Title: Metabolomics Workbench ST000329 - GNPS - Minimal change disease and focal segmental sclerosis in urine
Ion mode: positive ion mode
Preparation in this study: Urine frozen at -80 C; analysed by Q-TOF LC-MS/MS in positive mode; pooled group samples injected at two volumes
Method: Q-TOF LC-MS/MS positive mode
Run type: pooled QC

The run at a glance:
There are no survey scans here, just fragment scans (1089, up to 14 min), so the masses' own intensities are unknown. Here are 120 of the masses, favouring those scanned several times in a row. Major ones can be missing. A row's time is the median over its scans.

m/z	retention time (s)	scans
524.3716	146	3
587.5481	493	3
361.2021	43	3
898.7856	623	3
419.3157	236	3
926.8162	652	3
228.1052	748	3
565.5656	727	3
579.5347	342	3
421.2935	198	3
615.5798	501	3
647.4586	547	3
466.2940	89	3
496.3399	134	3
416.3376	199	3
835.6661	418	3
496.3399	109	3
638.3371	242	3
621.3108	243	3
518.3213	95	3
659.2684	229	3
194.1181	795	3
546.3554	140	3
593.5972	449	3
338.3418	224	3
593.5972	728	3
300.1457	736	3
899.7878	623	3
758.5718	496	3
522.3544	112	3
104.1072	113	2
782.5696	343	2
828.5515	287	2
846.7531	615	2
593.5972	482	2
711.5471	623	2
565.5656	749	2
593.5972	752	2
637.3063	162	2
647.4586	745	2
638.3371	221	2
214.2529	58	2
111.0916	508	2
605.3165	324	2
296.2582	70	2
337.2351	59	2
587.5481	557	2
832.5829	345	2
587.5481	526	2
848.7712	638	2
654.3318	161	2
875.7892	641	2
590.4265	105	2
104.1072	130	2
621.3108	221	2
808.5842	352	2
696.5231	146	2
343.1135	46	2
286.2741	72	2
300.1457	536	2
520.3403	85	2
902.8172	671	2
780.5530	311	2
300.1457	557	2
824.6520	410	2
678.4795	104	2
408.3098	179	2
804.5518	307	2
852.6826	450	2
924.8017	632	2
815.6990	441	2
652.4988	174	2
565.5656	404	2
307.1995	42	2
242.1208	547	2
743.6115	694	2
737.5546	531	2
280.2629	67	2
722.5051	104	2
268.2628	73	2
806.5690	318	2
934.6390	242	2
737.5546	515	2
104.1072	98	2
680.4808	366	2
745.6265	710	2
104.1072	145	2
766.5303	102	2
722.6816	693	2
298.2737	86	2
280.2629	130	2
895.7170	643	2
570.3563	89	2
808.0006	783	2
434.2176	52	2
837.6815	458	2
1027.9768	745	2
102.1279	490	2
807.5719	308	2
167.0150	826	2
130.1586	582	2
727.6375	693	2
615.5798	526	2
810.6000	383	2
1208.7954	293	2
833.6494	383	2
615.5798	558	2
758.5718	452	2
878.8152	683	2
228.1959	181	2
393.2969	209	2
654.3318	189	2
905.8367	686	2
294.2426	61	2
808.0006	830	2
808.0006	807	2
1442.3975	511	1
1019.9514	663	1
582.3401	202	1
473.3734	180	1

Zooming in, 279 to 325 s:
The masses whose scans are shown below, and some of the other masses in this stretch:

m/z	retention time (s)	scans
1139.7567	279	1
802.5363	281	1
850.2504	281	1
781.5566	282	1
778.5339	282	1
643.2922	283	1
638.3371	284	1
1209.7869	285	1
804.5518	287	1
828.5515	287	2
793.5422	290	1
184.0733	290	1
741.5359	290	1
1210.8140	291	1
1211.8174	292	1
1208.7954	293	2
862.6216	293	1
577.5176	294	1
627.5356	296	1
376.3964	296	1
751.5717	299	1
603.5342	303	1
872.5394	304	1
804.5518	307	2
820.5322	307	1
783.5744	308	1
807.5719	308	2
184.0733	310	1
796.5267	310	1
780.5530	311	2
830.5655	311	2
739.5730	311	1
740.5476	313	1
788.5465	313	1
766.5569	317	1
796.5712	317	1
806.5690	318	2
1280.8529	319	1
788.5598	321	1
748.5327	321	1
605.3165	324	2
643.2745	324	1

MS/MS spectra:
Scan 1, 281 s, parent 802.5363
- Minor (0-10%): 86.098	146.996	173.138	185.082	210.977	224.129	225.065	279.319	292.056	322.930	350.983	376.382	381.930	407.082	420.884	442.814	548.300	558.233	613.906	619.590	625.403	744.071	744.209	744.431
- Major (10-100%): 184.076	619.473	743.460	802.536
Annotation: Ion C44H78NNaO8P+, likely [M+Na]+ of C44H78NO8P; structure open. Likely class: Glycerophospholipids.
Peak formulas, by exact mass:
m/z 802.536 precursor
m/z 743.460 C41H69NaO8P+ (loss of C3H9N)
m/z 210.977 C6H5NaO5P+
m/z 184.076 C12H10NO+

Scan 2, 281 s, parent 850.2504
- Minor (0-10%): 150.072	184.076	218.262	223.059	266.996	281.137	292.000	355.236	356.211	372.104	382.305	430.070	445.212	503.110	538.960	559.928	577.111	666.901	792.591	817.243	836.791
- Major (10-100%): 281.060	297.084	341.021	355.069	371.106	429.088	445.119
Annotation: Reads as siloxane background ion. A better scan would help confirm this.

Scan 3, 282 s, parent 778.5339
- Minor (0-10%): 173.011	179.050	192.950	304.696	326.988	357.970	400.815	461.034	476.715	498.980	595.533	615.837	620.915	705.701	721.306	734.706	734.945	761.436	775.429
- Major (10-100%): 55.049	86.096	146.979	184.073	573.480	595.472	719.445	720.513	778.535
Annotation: Best ion formula, uncertain: C42H78NNaO8P+.

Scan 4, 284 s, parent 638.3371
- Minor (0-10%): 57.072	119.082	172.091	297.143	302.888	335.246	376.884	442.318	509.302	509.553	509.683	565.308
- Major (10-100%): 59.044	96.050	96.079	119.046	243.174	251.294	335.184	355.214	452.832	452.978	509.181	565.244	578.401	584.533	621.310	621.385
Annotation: No formula scored well. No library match.

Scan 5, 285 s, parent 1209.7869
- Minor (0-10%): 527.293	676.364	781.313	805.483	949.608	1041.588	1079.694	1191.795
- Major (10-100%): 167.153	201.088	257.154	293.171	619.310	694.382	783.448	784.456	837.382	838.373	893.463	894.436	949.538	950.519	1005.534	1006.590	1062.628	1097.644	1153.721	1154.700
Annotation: Losses from the precursor: C4H8 to 1153.721. Fragments with one fitting formula: 167.153 C10H19N2+. No formula scored well. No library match.

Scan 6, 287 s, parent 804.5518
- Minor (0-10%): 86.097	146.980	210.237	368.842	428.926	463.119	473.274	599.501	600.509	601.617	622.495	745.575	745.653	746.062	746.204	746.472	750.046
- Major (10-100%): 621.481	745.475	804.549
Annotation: Ion C44H80NNaO8P+, likely [M+Na]+ of C44H80NO8P; structure open.
Peak formulas, by exact mass:
m/z 804.549 precursor
m/z 746.472 C40H70NNaO8P+ (loss of C4H10)
m/z 745.475 C41H71NaO8P+ (loss of C3H9N)
m/z 146.980 C2H5NaO4P+
m/z 86.097 C5H12N+

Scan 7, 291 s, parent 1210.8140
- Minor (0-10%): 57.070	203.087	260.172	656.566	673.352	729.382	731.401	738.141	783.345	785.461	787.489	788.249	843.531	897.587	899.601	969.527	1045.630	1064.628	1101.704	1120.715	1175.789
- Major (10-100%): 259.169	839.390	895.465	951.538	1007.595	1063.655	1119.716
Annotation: Best ion formula, uncertain: C61H109N11NaO12+.
Ranked candidates for C61H109N11O12 [M+Na]+:
Cyclosporin B, CC=CCC(C)C(O)C1C(=O)NC(C)C(=O)N(C)CC(=O)N(C)C(CC(C)C)C(=O)NC(C(C)C)C(=O)N(C)C(CC(C)C)C(=O)NC(C)C(=O)NC(C)C(=O)N(C)C(CC(C)C)C(=O)N(C)C(CC(C)C)C(=O)N(C)C(C(C)C)C(=O)N1C, p=0.14
Cyclosporin E, CC=CCC(C)C(O)C1C(=O)NC(CC)C(=O)N(C)CC(=O)N(C)C(CC(C)C)C(=O)NC(C(C)C)C(=O)N(C)C(CC(C)C)C(=O)NC(C)C(=O)NC(C)C(=O)N(C)C(CC(C)C)C(=O)N(C)C(CC(C)C)C(=O)NC(C(C)C)C(=O)N1C, p=0.07
cyclosporin A metabolite M21, CC=CCC(C)C(O)C1C(=O)NC(CC)C(=O)N(C)CC(=O)NC(CC(C)C)C(=O)NC(C(C)C)C(=O)N(C)C(CC(C)C)C(=O)NC(C)C(=O)NC(C)C(=O)N(C)C(CC(C)C)C(=O)N(C)C(CC(C)C)C(=O)N(C)C(C(C)C)C(=O)N1C, p=0.05
not listed, p=0.74
Peak formulas, by exact mass:
m/z 1007.595 C52H84N6NaO12+
m/z 951.538 C48H76N6NaO12+

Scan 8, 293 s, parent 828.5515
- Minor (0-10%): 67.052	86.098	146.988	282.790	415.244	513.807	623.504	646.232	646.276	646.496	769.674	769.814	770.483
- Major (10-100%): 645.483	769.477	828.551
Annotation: Ion C46H80NNaO8P+, likely [M+Na]+ of C46H80NO8P; structure open. Likely class: Glycerophospholipids.
Peak formulas, by exact mass:
m/z 828.551 precursor
m/z 769.477 C43H71NaO8P+ (loss of C3H9N)

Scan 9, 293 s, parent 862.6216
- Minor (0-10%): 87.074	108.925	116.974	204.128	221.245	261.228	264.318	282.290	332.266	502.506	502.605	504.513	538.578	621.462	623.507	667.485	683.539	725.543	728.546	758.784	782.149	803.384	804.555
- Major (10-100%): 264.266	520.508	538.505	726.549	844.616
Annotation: Likely the lipid Hex2Cer 34:1;O2 (C46H87NO13, [M+H]+).
Peak formulas, by exact mass:
m/z 726.549 C41H76NO9+ (loss of C5H12O4)
m/z 520.508 C34H66NO2+
m/z 504.513 C34H66NO+

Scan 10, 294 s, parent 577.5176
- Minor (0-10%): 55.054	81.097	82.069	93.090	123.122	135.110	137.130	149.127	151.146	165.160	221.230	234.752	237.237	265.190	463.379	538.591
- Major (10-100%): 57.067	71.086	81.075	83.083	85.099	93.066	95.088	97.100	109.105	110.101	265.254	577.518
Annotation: Best ion formula, uncertain: C37H69O4+.

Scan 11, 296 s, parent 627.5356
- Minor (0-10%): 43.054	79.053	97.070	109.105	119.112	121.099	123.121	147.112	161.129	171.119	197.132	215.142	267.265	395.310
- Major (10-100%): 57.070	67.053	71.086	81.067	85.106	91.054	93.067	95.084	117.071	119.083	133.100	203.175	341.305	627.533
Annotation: Fragments with one fitting formula: 147.112 C6H15N2O2+, 133.100 C10H13+, 91.054 C7H7+, 57.070 C4H9+, 43.054 C3H7+. Possible markers: 91.054 (benzyl or tropylium). No formula scored well. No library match.

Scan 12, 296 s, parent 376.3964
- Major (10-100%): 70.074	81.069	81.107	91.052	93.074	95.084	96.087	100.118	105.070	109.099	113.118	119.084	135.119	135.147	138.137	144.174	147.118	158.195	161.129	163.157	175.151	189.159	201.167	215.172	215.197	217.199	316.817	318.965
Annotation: Fragments with one fitting formula: 144.174 C9H22N+, 119.084 C9H11+, 95.084 C7H11+, 81.069 C6H9+. No formula scored well. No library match.

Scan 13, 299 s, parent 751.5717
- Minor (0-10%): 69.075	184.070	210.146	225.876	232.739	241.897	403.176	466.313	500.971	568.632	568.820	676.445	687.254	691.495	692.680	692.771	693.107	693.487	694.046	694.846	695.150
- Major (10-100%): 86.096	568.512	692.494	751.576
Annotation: Losses from the precursor: C3H9N to 692.494. Fragments with one fitting formula: 86.096 C5H12N+. No formula scored well. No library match.

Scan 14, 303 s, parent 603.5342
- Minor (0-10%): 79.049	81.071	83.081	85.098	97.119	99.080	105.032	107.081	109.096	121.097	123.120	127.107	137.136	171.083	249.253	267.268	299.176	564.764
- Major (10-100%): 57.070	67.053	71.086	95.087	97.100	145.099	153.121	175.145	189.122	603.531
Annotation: Best ion formula, uncertain: C39H71O4+.

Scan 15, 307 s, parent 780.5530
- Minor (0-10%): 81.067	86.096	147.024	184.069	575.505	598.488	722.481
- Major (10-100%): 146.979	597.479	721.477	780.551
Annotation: Ion C42H80NNaO8P+, likely [M+Na]+ of C42H80NO8P; structure open. Likely class: Glycerophospholipids.
Peak formulas, by exact mass:
m/z 780.551 precursor
m/z 721.477 C39H71NaO8P+ (loss of C3H9N)
m/z 598.488 C33H70NNaO4P+ (loss of C9H10O4)
m/z 575.505 C40H65NO+•
m/z 86.096 C5H12N+

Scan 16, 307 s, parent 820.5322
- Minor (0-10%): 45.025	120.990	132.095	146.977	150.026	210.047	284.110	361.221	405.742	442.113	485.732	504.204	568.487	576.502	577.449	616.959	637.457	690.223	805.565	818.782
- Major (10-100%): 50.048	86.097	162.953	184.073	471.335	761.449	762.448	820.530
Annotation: Best ion formula, uncertain: C42H79NO12P+.

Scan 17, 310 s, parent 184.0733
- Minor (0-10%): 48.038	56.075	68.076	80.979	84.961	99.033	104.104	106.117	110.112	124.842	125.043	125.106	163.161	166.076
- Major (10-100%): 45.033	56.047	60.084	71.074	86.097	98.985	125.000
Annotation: The ion is C5H15NO4P+. A better scan would help confirm this.

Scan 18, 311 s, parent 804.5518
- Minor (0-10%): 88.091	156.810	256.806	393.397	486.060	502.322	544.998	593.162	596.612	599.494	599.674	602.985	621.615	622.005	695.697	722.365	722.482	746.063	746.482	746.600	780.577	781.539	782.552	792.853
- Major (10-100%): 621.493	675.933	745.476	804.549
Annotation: Likely the lipid PC 36:4 (C44H80NO8P, [M+Na]+).

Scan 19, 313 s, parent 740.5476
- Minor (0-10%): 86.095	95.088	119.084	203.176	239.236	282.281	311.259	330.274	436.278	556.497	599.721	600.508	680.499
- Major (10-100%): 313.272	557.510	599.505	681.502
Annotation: Tentative formulas, best first: C45H74NO7+ 0.34. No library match.

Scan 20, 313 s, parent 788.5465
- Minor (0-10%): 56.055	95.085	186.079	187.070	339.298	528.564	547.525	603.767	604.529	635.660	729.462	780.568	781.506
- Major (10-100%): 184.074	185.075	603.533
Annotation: PS 36:2, C42H78NO10P, [M+H]+; phosphatidylserine by its class-specific fragments. Sum composition; the individual chains are not resolved.
Peak formulas, by exact mass:
m/z 604.529 C38H70NO4+ (loss of C4H9O6P)
m/z 603.533 C39H71O4+ (loss of C3H8NO6P)

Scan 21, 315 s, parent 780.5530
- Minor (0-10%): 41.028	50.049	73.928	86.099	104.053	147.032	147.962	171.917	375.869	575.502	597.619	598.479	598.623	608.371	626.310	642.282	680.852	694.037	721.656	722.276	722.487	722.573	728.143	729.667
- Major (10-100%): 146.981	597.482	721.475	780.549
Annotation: Tentatively the lipid PC 34:2 (C42H80NO8P, [M+Na]+). A better scan would help confirm this.
Peak formulas, by exact mass:
m/z 780.549 precursor
m/z 721.475 C39H71NaO8P+ (loss of C3H9N)
m/z 575.502 C37H67O4+
m/z 146.981 C2H5NaO4P+

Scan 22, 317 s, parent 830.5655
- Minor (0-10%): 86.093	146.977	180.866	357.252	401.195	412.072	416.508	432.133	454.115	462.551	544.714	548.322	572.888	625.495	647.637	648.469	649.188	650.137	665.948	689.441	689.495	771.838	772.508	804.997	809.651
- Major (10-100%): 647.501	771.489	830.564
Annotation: Ion C46H82NNaO8P+, likely [M+Na]+ of C46H82NO8P; structure open. Likely class: Glycerophospholipids.
Peak formulas, by exact mass:
m/z 830.564 precursor
m/z 771.489 C43H73NaO8P+ (loss of C3H9N)

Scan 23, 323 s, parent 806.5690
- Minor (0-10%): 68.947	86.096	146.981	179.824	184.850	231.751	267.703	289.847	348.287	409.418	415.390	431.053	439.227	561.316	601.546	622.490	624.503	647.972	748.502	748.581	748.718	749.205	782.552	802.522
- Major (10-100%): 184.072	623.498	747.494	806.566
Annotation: The ion is C44H82NNaO8P+. Likely class: Glycerophospholipids.
Peak formulas, by exact mass:
m/z 806.566 precursor
m/z 748.502 C41H74NaO8P+•
m/z 146.981 C2H5NaO4P+
m/z 86.096 C5H12N+

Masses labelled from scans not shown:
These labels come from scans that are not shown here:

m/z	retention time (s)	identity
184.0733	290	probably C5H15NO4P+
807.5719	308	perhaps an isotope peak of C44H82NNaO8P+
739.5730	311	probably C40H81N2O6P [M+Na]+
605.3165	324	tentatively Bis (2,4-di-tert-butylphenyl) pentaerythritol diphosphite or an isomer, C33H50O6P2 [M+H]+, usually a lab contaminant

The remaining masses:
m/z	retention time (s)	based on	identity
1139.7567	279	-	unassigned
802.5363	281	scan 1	probably C44H78NO8P [M+Na]+
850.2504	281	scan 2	probably a siloxane background ion
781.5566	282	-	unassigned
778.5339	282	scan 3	tentatively C42H78NNaO8P+
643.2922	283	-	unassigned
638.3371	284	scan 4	unassigned
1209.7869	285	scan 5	unassigned
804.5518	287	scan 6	probably C44H80NO8P [M+Na]+
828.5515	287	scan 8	probably C46H80NO8P [M+Na]+
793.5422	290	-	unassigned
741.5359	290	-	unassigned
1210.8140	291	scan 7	tentatively C61H109N11NaO12+
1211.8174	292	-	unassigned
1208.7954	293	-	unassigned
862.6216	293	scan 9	likely Hex2Cer 34:1;O2, C46H87NO13 [M+H]+
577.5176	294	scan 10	tentatively C37H69O4+
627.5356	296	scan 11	unassigned
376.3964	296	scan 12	unassigned
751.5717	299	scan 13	unassigned
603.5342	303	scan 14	tentatively C39H71O4+
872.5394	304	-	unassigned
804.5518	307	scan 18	likely PC 36:4, C44H80NO8P [M+Na]+
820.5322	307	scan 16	tentatively C42H79NO12P+
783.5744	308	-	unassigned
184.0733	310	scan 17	probably C5H15NO4P+
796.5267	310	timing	probably [M+K]+ of the molecule that gives 780.5530 (tentatively PC 34:2)
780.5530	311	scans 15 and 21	tentatively PC 34:2, C42H80NO8P [M+Na]+
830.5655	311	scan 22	probably C46H82NO8P [M+Na]+
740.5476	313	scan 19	unassigned
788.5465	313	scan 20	PS 36:2, C42H78NO10P [M+H]+
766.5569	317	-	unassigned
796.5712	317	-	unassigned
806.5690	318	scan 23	C44H82NNaO8P+
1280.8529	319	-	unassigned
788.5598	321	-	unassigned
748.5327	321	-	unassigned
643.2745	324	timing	probably [M+K]+ of the molecule that gives 605.3165 (C33H50O6P2), usually a lab contaminant

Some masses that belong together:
- At 311 s, 2 masses probably come from one molecule, tentatively PC 34:2 (C42H80NO8P): 780.5530 [M+Na]+ and 796.5267 [M+K]+.
- At 324 s, 2 masses probably come from one molecule, tentatively Bis (2,4-di-tert-butylphenyl) pentaerythritol diphosphite or an isomer (C33H50O6P2), usually a lab contaminant: 605.3165 [M+H]+ and 643.2745 [M+K]+.